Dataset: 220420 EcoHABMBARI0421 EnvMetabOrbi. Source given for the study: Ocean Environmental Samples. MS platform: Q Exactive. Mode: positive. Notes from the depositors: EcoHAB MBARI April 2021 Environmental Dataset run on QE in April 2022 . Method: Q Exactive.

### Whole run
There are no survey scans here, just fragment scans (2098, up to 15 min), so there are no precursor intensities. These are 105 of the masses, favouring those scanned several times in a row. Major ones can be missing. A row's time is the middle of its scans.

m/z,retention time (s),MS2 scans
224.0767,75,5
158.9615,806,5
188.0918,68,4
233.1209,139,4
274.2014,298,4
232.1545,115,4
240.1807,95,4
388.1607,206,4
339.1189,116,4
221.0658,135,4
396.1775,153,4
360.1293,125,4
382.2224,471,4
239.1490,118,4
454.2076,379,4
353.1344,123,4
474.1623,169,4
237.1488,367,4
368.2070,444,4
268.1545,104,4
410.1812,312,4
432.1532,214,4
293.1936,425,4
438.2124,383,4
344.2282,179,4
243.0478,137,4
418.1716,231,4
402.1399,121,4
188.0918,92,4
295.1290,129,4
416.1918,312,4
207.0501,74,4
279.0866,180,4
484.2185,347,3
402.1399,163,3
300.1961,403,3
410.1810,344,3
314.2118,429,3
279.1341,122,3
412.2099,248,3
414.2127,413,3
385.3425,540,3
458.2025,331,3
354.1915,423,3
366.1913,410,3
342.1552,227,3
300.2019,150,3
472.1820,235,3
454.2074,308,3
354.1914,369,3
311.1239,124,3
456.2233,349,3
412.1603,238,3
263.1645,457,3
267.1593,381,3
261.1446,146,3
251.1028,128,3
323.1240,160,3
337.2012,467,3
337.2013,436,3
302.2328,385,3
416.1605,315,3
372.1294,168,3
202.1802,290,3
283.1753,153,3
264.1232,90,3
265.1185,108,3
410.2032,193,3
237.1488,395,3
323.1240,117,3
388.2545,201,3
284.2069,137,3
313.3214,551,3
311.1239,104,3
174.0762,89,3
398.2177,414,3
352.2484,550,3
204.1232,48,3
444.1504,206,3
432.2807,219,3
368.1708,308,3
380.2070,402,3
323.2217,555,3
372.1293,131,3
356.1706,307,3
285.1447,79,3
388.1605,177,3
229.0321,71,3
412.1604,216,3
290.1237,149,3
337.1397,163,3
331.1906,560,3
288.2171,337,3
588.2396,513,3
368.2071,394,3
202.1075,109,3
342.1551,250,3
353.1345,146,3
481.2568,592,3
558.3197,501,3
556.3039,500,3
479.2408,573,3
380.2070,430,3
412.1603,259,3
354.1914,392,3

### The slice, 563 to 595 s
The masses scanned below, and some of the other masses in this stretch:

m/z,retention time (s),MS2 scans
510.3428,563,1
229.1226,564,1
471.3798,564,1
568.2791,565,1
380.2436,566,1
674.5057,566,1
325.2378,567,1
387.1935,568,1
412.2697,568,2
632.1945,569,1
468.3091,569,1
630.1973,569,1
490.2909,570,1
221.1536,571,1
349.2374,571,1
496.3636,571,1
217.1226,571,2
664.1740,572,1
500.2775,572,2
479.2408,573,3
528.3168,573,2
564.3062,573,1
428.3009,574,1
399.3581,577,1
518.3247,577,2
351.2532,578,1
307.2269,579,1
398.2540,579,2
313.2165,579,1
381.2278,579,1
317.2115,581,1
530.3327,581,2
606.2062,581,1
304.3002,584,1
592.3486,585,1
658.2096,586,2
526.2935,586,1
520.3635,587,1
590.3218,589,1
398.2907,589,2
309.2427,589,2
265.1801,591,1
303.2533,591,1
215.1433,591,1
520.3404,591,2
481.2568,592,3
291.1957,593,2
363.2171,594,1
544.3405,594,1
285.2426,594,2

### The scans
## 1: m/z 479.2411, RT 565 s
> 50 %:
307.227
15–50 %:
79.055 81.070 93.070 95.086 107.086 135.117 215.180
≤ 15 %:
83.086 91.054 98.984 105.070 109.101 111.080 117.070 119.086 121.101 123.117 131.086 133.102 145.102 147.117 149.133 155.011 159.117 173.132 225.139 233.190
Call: Probably LPG 16:3, C22H39O9P, as [M+H]+. (p = 0.87).
Peaks: 79.055 C6H7+; 81.070 C6H9+; 83.086 C6H11+; 91.054 C7H7+; 93.070 C7H9+; 95.086 C7H11+; 98.984 H4O4P+; 105.070 C8H9+; 107.086 C8H11+; 109.101 C8H13+; 111.080 C7H11O+; 117.070 C9H9+; 119.086 C9H11+; 121.101 C9H13+; 123.117 C9H15+; 131.086 C10H11+; 133.102 C10H13+; 135.117 C10H15+; 145.102 C11H13+; 147.117 C11H15+; 149.133 C11H17+; 155.011 C3H8O5P+; 159.117 C12H15+; 173.132 C13H17+; 215.180 C16H23+; 233.190 C16H25O+; 307.227 C19H31O3+

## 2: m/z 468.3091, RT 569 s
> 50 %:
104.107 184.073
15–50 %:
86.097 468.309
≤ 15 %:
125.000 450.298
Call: [M+H]+ of LPC 14:0, C22H46NO7P (rule-based lipid annotation). Branching and the place of the chain on the backbone are not determined.
Peaks: 86.097 C5H12N+; 104.107 C5H14NO+; 125.000 C2H6O4P+; 184.073 C5H15NO4P+; 450.298 C22H45NO6P+ (H2O lost); 468.309 C22H47NO7P+ (precursor)

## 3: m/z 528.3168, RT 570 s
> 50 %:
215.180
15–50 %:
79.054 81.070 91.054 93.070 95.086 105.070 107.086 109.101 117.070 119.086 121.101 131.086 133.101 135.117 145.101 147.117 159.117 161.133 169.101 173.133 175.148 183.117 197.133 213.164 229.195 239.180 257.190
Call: Best ion formula, uncertain: C27H46NO9+. (p = 0.60).
Peaks: 79.054 C6H7+; 81.070 C6H9+; 91.054 C7H7+; 93.070 C7H9+; 95.086 C7H11+; 105.070 C8H9+; 107.086 C8H11+; 109.101 C8H13+; 117.070 C9H9+; 119.086 C9H11+; 121.101 C9H13+; 131.086 C10H11+; 133.101 C10H13+; 135.117 C10H15+; 145.101 C11H13+; 147.117 C11H15+; 159.117 C12H15+; 161.133 C12H17+; 169.101 C13H13+; 173.133 C13H17+; 175.148 C13H19+; 183.117 C14H15+; 197.133 C15H17+; 213.164 C16H21+; 215.180 C16H23+; 229.195 C17H25+; 239.180 C18H23+; 257.190 C18H25O+

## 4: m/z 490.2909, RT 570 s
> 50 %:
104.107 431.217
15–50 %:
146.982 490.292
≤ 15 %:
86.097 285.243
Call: Appears at about the same time as scan 2, and together they fit one molecule, C22H46NO7P, as [M+H]+ there and [M+Na]+ here. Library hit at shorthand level: LPC 14:0 | C22H46NO7P | [M+Na]+. Belongs to lysophosphatidylcholine.
Peaks: 86.097 C5H12N+; 104.107 C5H14NO+; 146.982 C2H5NaO4P+; 285.243 C17H33O3+; 431.217 C19H37NaO7P+ (C3H9N lost); 490.292 C22H46NNaO7P+ (precursor)

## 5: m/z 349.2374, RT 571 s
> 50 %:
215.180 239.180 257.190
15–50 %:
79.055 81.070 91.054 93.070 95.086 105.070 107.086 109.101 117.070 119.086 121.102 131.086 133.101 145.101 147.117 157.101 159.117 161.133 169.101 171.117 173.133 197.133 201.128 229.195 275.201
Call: Composition C21H33O4+; not identified further. (p = 1.00).
Peaks: 79.055 C6H7+; 81.070 C6H9+; 91.054 C7H7+; 93.070 C7H9+; 95.086 C7H11+; 105.070 C8H9+; 107.086 C8H11+; 109.101 C8H13+; 117.070 C9H9+; 119.086 C9H11+; 121.102 C9H13+; 131.086 C10H11+; 133.101 C10H13+; 145.101 C11H13+; 147.117 C11H15+; 157.101 C12H13+; 159.117 C12H15+; 161.133 C12H17+; 169.101 C13H13+; 171.117 C13H15+; 173.133 C13H17+; 201.128 C14H17O+; 215.180 C16H23+; 229.195 C17H25+; 239.180 C18H23+; 257.190 C18H25O+ (C3H8O3 lost); 275.201 C18H27O2+ (C3H6O2 lost)

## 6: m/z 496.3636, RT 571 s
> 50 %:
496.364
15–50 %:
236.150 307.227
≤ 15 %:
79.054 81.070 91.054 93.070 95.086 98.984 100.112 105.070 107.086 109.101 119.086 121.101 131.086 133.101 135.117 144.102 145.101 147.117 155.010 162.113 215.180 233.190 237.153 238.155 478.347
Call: Level 3: LDGTS 18:3 | C28H49NO6 | [M+H]+.
Peaks: 79.054 C6H7+; 81.070 C6H9+; 91.054 C7H7+; 93.070 C7H9+; 95.086 C7H11+; 100.112 C6H14N+; 105.070 C8H9+; 107.086 C8H11+; 109.101 C8H13+; 119.086 C9H11+; 121.101 C9H13+; 131.086 C10H11+; 133.101 C10H13+; 135.117 C10H15+; 144.102 C7H14NO2+; 145.101 C11H13+; 147.117 C11H15+; 162.113 C7H16NO3+; 215.180 C16H23+; 233.190 C16H25O+; 236.150 C10H22NO5+; 307.227 C19H31O3+; 496.364 C28H50NO6+ (precursor)

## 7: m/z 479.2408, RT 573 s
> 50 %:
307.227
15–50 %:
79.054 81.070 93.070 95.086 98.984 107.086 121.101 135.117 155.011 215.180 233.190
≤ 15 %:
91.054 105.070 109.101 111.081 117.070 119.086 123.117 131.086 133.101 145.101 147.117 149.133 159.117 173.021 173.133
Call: Probably LPG 16:3, C22H39O9P, as [M+H]+. (p = 0.87).
Peaks: 79.054 C6H7+; 81.070 C6H9+; 91.054 C7H7+; 93.070 C7H9+; 95.086 C7H11+; 98.984 H4O4P+; 105.070 C8H9+; 107.086 C8H11+; 109.101 C8H13+; 111.081 C7H11O+; 117.070 C9H9+; 119.086 C9H11+; 121.101 C9H13+; 123.117 C9H15+; 131.086 C10H11+; 133.101 C10H13+; 135.117 C10H15+; 145.101 C11H13+; 147.117 C11H15+; 149.133 C11H17+; 155.011 C3H8O5P+; 159.117 C12H15+; 173.021 C3H10O6P+; 173.133 C13H17+; 215.180 C16H23+; 233.190 C16H25O+; 307.227 C19H31O3+

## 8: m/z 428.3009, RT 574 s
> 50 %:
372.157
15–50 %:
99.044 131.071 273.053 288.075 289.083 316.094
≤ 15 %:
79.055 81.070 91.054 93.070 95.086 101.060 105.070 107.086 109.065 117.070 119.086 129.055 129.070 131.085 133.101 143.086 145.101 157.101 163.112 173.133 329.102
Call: Best ion formula, uncertain: C23H42NO6+.

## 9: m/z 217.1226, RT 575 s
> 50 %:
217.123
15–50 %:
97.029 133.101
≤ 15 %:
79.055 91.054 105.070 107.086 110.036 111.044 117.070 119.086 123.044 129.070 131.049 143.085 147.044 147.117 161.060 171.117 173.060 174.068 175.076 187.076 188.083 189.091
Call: Composition C14H17O2+; not identified further. (p = 1.00).
Peaks: 79.055 C6H7+; 91.054 C7H7+; 97.029 C5H5O2+; 105.070 C8H9+; 107.086 C8H11+; 111.044 C6H7O2+; 117.070 C9H9+; 119.086 C9H11+ (C5H6O2 lost); 123.044 C7H7O2+ (C7H10 lost); 129.070 C10H9+ (C4H8O2 lost); 131.049 C9H7O+ (C5H10O lost); 133.101 C10H13+ (C4H4O2 lost); 143.085 C11H11+ (C3H6O2 lost); 147.044 C9H7O2+ (C5H10 lost); 147.117 C11H15+ (C3H2O2 lost); 161.060 C10H9O2+ (C4H8 lost); 171.117 C13H15+ (CH2O2 lost); 173.060 C11H9O2+ (C3H8 lost); 174.068 C11H10O2+•; 175.076 C11H11O2+ (C3H6 lost); 187.076 C12H11O2+ (C2H6 lost); 188.083 C12H12O2+•; 189.091 C12H13O2+ (C2H4 lost); 217.123 C14H17O2+ (precursor)

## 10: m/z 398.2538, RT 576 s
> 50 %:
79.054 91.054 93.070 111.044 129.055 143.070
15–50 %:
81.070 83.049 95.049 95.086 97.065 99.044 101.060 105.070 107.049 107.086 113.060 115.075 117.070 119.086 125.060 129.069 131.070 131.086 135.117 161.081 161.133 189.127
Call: Likely formula C21H32O6 ([M+NH4]+, ion C21H36NO6+). (p = 0.86).
Peaks: 79.054 C6H7+; 81.070 C6H9+; 83.049 C5H7O+; 91.054 C7H7+; 93.070 C7H9+; 95.049 C6H7O+; 95.086 C7H11+; 97.065 C6H9O+; 99.044 C5H7O2+; 101.060 C5H9O2+; 105.070 C8H9+; 107.049 C7H7O+; 107.086 C8H11+; 111.044 C6H7O2+; 113.060 C6H9O2+; 115.075 C6H11O2+; 117.070 C9H9+; 119.086 C9H11+; 125.060 C7H9O2+; 129.055 C6H9O3+; 129.069 C10H9+; 131.070 C6H11O3+; 131.086 C10H11+; 135.117 C10H15+; 143.070 C7H11O3+; 161.081 C7H13O4+; 161.133 C12H17+; 189.127 C13H17O+

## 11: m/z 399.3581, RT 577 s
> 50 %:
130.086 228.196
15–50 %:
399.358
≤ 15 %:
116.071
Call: Likely formula C23H46N2O3 ([M+H]+, ion C23H47N2O3+). (p = 0.96).
Peaks: 116.071 C5H10NO2+; 130.086 C6H12NO2+; 228.196 C13H26NO2+; 399.358 C23H47N2O3+ (precursor)

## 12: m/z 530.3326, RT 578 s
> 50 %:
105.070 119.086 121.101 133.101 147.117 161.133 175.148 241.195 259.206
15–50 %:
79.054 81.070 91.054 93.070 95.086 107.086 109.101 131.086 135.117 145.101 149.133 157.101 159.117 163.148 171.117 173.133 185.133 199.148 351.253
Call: Likely formula C27H44O9 ([M+NH4]+, ion C27H48NO9+). (p = 0.97).
Peaks: 79.054 C6H7+; 81.070 C6H9+; 91.054 C7H7+; 93.070 C7H9+; 95.086 C7H11+; 105.070 C8H9+; 107.086 C8H11+; 109.101 C8H13+; 119.086 C9H11+; 121.101 C9H13+; 131.086 C10H11+; 133.101 C10H13+; 135.117 C10H15+; 145.101 C11H13+; 147.117 C11H15+; 149.133 C11H17+; 157.101 C12H13+; 159.117 C12H15+; 161.133 C12H17+; 163.148 C12H19+; 171.117 C13H15+; 173.133 C13H17+; 175.148 C13H19+; 185.133 C14H17+; 199.148 C15H19+; 241.195 C18H25+; 259.206 C18H27O+; 351.253 C21H35O4+

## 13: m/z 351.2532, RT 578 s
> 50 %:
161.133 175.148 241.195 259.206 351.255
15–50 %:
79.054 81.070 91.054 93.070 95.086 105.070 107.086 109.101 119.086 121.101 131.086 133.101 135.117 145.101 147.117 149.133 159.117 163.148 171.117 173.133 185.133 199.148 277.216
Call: Composition C21H35O4+; not identified further. (p = 1.00).
Peaks: 79.054 C6H7+; 81.070 C6H9+; 91.054 C7H7+; 93.070 C7H9+; 95.086 C7H11+; 105.070 C8H9+; 107.086 C8H11+; 109.101 C8H13+; 119.086 C9H11+; 121.101 C9H13+; 131.086 C10H11+; 133.101 C10H13+; 135.117 C10H15+; 145.101 C11H13+; 147.117 C11H15+; 149.133 C11H17+; 159.117 C12H15+; 161.133 C12H17+; 163.148 C12H19+; 171.117 C13H15+; 173.133 C13H17+; 175.148 C13H19+; 185.133 C14H17+; 241.195 C18H25+; 259.206 C18H27O+ (C3H8O3 lost); 277.216 C18H29O2+ (C3H6O2 lost); 351.255 C21H35O4+ (precursor)

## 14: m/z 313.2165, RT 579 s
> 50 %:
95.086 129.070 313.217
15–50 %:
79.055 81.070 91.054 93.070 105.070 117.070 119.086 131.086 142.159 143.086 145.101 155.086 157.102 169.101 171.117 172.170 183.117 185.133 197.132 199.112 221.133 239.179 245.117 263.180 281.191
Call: Composition C21H29O2+; not identified further. (p = 1.00).
Peaks: 79.055 C6H7+; 81.070 C6H9+; 91.054 C7H7+; 93.070 C7H9+; 95.086 C7H11+; 105.070 C8H9+; 117.070 C9H9+; 119.086 C9H11+; 129.070 C10H9+; 131.086 C10H11+; 143.086 C11H11+; 145.101 C11H13+; 155.086 C12H11+; 157.102 C12H13+; 169.101 C13H13+; 171.117 C13H15+; 183.117 C14H15+; 185.133 C14H17+; 197.132 C15H17+; 199.112 C14H15O+; 239.179 C18H23+ (C3H6O2 lost); 263.180 C20H23+; 281.191 C20H25O+ (CH4O lost); 313.217 C21H29O2+ (precursor)

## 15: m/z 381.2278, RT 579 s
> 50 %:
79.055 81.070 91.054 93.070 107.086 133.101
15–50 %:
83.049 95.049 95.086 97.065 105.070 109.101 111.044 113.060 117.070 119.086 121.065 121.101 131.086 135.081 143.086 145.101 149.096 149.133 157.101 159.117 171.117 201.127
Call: Appears at about the same time as scan 10, and the two masses fit one molecule, C21H32O6, as [M+NH4]+ there and [M+H]+ here. That would make the ion C21H33O6+.
Peaks: 79.055 C6H7+; 81.070 C6H9+; 83.049 C5H7O+; 91.054 C7H7+; 93.070 C7H9+; 95.049 C6H7O+; 95.086 C7H11+; 97.065 C6H9O+; 105.070 C8H9+; 107.086 C8H11+; 109.101 C8H13+; 111.044 C6H7O2+; 117.070 C9H9+; 119.086 C9H11+; 121.065 C8H9O+; 121.101 C9H13+; 131.086 C10H11+; 133.101 C10H13+; 135.081 C9H11O+; 143.086 C11H11+; 145.101 C11H13+; 149.096 C10H13O+; 157.101 C12H13+; 159.117 C12H15+; 171.117 C13H15+; 201.127 C14H17O+

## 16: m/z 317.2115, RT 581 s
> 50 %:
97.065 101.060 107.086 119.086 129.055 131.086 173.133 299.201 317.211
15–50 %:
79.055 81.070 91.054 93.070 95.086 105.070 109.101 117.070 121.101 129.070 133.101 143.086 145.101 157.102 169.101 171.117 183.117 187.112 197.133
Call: Composition C20H29O3+; not identified further. (p = 1.00).
Peaks: 79.055 C6H7+; 81.070 C6H9+; 91.054 C7H7+; 93.070 C7H9+; 95.086 C7H11+; 97.065 C6H9O+; 101.060 C5H9O2+; 105.070 C8H9+; 107.086 C8H11+; 109.101 C8H13+; 117.070 C9H9+; 119.086 C9H11+; 121.101 C9H13+; 129.055 C6H9O3+; 129.070 C10H9+; 131.086 C10H11+; 133.101 C10H13+; 143.086 C11H11+; 145.101 C11H13+; 157.102 C12H13+; 169.101 C13H13+; 171.117 C13H15+; 173.133 C13H17+; 183.117 C14H15+; 187.112 C13H15O+; 197.133 C15H17+; 299.201 C20H27O2+ (H2O lost); 317.211 C20H29O3+ (precursor)

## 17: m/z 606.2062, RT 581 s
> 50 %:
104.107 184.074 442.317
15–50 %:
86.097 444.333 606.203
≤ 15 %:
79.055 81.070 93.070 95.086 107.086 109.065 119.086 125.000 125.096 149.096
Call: Small ions: 109.065 C7H9O+, 104.107 C5H14NO+, 95.086 C7H11+, 93.070 C7H9+, 86.097 C5H12N+. Often a marker: 104.107 (choline); isomers are possible. Formula: undetermined. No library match.

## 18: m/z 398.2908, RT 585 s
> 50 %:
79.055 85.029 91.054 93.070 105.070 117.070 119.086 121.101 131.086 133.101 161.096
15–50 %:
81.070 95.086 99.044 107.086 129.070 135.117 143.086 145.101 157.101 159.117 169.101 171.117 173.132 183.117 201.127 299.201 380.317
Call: Likely formula C22H36O5 ([M+NH4]+, ion C22H40NO5+). (p = 0.77).
Peaks: 79.055 C6H7+; 81.070 C6H9+; 85.029 C4H5O2+; 91.054 C7H7+; 93.070 C7H9+; 95.086 C7H11+; 99.044 C5H7O2+; 105.070 C8H9+; 107.086 C8H11+; 117.070 C9H9+; 119.086 C9H11+; 121.101 C9H13+; 129.070 C10H9+; 131.086 C10H11+; 133.101 C10H13+; 135.117 C10H15+; 143.086 C11H11+; 145.101 C11H13+; 157.101 C12H13+; 159.117 C12H15+; 161.096 C11H13O+; 169.101 C13H13+; 171.117 C13H15+; 173.132 C13H17+; 183.117 C14H15+; 201.127 C14H17O+; 299.201 C20H27O2+

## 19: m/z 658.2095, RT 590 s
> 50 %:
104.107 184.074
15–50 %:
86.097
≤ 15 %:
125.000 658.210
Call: Small ions: 104.107 C5H14NO+, 86.097 C5H12N+. Often a marker: 104.107 (choline); isomers are possible. Formula candidates: C25H41NO17P+, score 0.08. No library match.

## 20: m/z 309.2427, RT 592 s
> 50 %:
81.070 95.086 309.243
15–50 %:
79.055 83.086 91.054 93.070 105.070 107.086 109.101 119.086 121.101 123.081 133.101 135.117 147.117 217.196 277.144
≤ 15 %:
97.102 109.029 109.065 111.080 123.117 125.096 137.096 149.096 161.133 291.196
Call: Composition C19H33O3+; not identified further. (p = 1.00).
Peaks: 79.055 C6H7+; 81.070 C6H9+; 83.086 C6H11+; 91.054 C7H7+; 93.070 C7H9+; 95.086 C7H11+; 97.102 C7H13+; 105.070 C8H9+; 107.086 C8H11+; 109.029 C6H5O2+; 109.065 C7H9O+; 109.101 C8H13+; 111.080 C7H11O+; 119.086 C9H11+; 121.101 C9H13+; 123.081 C8H11O+; 123.117 C9H15+; 125.096 C8H13O+; 133.101 C10H13+; 135.117 C10H15+; 137.096 C9H13O+; 147.117 C11H15+; 149.096 C10H13O+; 161.133 C12H17+; 217.196 C16H25+ (C3H8O3 lost); 309.243 C19H33O3+ (precursor)

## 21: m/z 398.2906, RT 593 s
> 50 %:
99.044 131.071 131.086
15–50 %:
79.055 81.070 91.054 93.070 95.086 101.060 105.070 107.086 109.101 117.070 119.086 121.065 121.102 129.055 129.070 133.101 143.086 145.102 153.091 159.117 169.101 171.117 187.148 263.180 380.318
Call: Likely formula C22H36O5 ([M+NH4]+, ion C22H40NO5+). (p = 0.97).
Peaks: 79.055 C6H7+; 81.070 C6H9+; 91.054 C7H7+; 93.070 C7H9+; 95.086 C7H11+; 99.044 C5H7O2+; 101.060 C5H9O2+; 105.070 C8H9+; 107.086 C8H11+; 109.101 C8H13+; 117.070 C9H9+; 119.086 C9H11+; 121.065 C8H9O+; 121.102 C9H13+; 129.055 C6H9O3+; 129.070 C10H9+; 131.071 C6H11O3+; 131.086 C10H11+; 133.101 C10H13+; 143.086 C11H11+; 145.102 C11H13+; 153.091 C9H13O2+; 159.117 C12H15+; 169.101 C13H13+; 171.117 C13H15+; 187.148 C14H19+

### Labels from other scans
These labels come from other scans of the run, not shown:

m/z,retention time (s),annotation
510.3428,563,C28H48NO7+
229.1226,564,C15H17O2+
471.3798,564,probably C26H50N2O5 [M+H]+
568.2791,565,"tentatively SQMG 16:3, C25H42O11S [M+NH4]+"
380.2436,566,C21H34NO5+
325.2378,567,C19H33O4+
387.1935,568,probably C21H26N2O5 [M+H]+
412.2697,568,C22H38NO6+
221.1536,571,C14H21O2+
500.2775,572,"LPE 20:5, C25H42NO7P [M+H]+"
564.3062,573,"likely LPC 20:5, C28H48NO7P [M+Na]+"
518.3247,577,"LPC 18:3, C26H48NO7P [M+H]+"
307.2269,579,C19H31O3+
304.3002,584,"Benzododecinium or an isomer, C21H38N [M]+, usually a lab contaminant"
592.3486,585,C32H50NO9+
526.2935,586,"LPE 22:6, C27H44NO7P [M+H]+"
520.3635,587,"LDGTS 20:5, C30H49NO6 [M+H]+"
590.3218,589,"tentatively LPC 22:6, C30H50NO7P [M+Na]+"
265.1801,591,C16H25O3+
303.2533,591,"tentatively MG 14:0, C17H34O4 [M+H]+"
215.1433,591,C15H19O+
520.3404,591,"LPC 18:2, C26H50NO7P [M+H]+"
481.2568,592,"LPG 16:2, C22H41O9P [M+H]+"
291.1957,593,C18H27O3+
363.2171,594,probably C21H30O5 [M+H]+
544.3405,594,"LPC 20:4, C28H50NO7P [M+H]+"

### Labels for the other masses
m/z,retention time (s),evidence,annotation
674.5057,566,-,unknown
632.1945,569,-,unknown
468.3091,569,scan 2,"LPC 14:0, C22H46NO7P [M+H]+"
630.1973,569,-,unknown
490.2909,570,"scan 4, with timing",probably [M+Na]+ of the molecule that gives 468.3091 (LPC 14:0)
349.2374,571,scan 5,C21H33O4+
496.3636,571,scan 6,"LDGTS 18:3, C28H49NO6 [M+H]+"
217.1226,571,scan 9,C14H17O2+
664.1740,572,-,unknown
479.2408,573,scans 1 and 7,"likely LPG 16:3, C22H39O9P [M+H]+"
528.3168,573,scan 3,tentatively C27H46NO9+
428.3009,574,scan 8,tentatively C23H42NO6+
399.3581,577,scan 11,probably C23H46N2O3 [M+H]+
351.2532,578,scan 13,C21H35O4+
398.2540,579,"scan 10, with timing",probably [M+NH4]+ of the molecule that gives 381.2278 (C21H32O6)
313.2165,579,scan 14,C21H29O2+
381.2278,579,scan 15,probably C21H32O6 [M+H]+
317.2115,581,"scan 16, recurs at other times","C20H29O3+ (perhaps background, or a peak's tail)"
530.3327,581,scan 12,probably C27H44O9 [M+NH4]+
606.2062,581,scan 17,unknown
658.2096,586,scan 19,unknown
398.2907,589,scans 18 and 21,probably C22H36O5 [M+NH4]+
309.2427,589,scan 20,C19H33O3+
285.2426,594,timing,probably [M+H-H2O]+ of the molecule that gives 303.2533 (tentatively MG 14:0)

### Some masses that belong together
- At 569 s, 2 masses probably come from one molecule, LPC 14:0 (C22H46NO7P): 468.3091 [M+H]+ and 490.2909 [M+Na]+.
- At 579 s, 2 masses probably come from one molecule, C21H32O6: 381.2278 [M+H]+ and 398.2540 [M+NH4]+.
- At 591 s, 2 masses probably come from one molecule, tentatively MG 14:0 (C17H34O4): 303.2533 [M+H]+ and 285.2426 [M+H-H2O]+.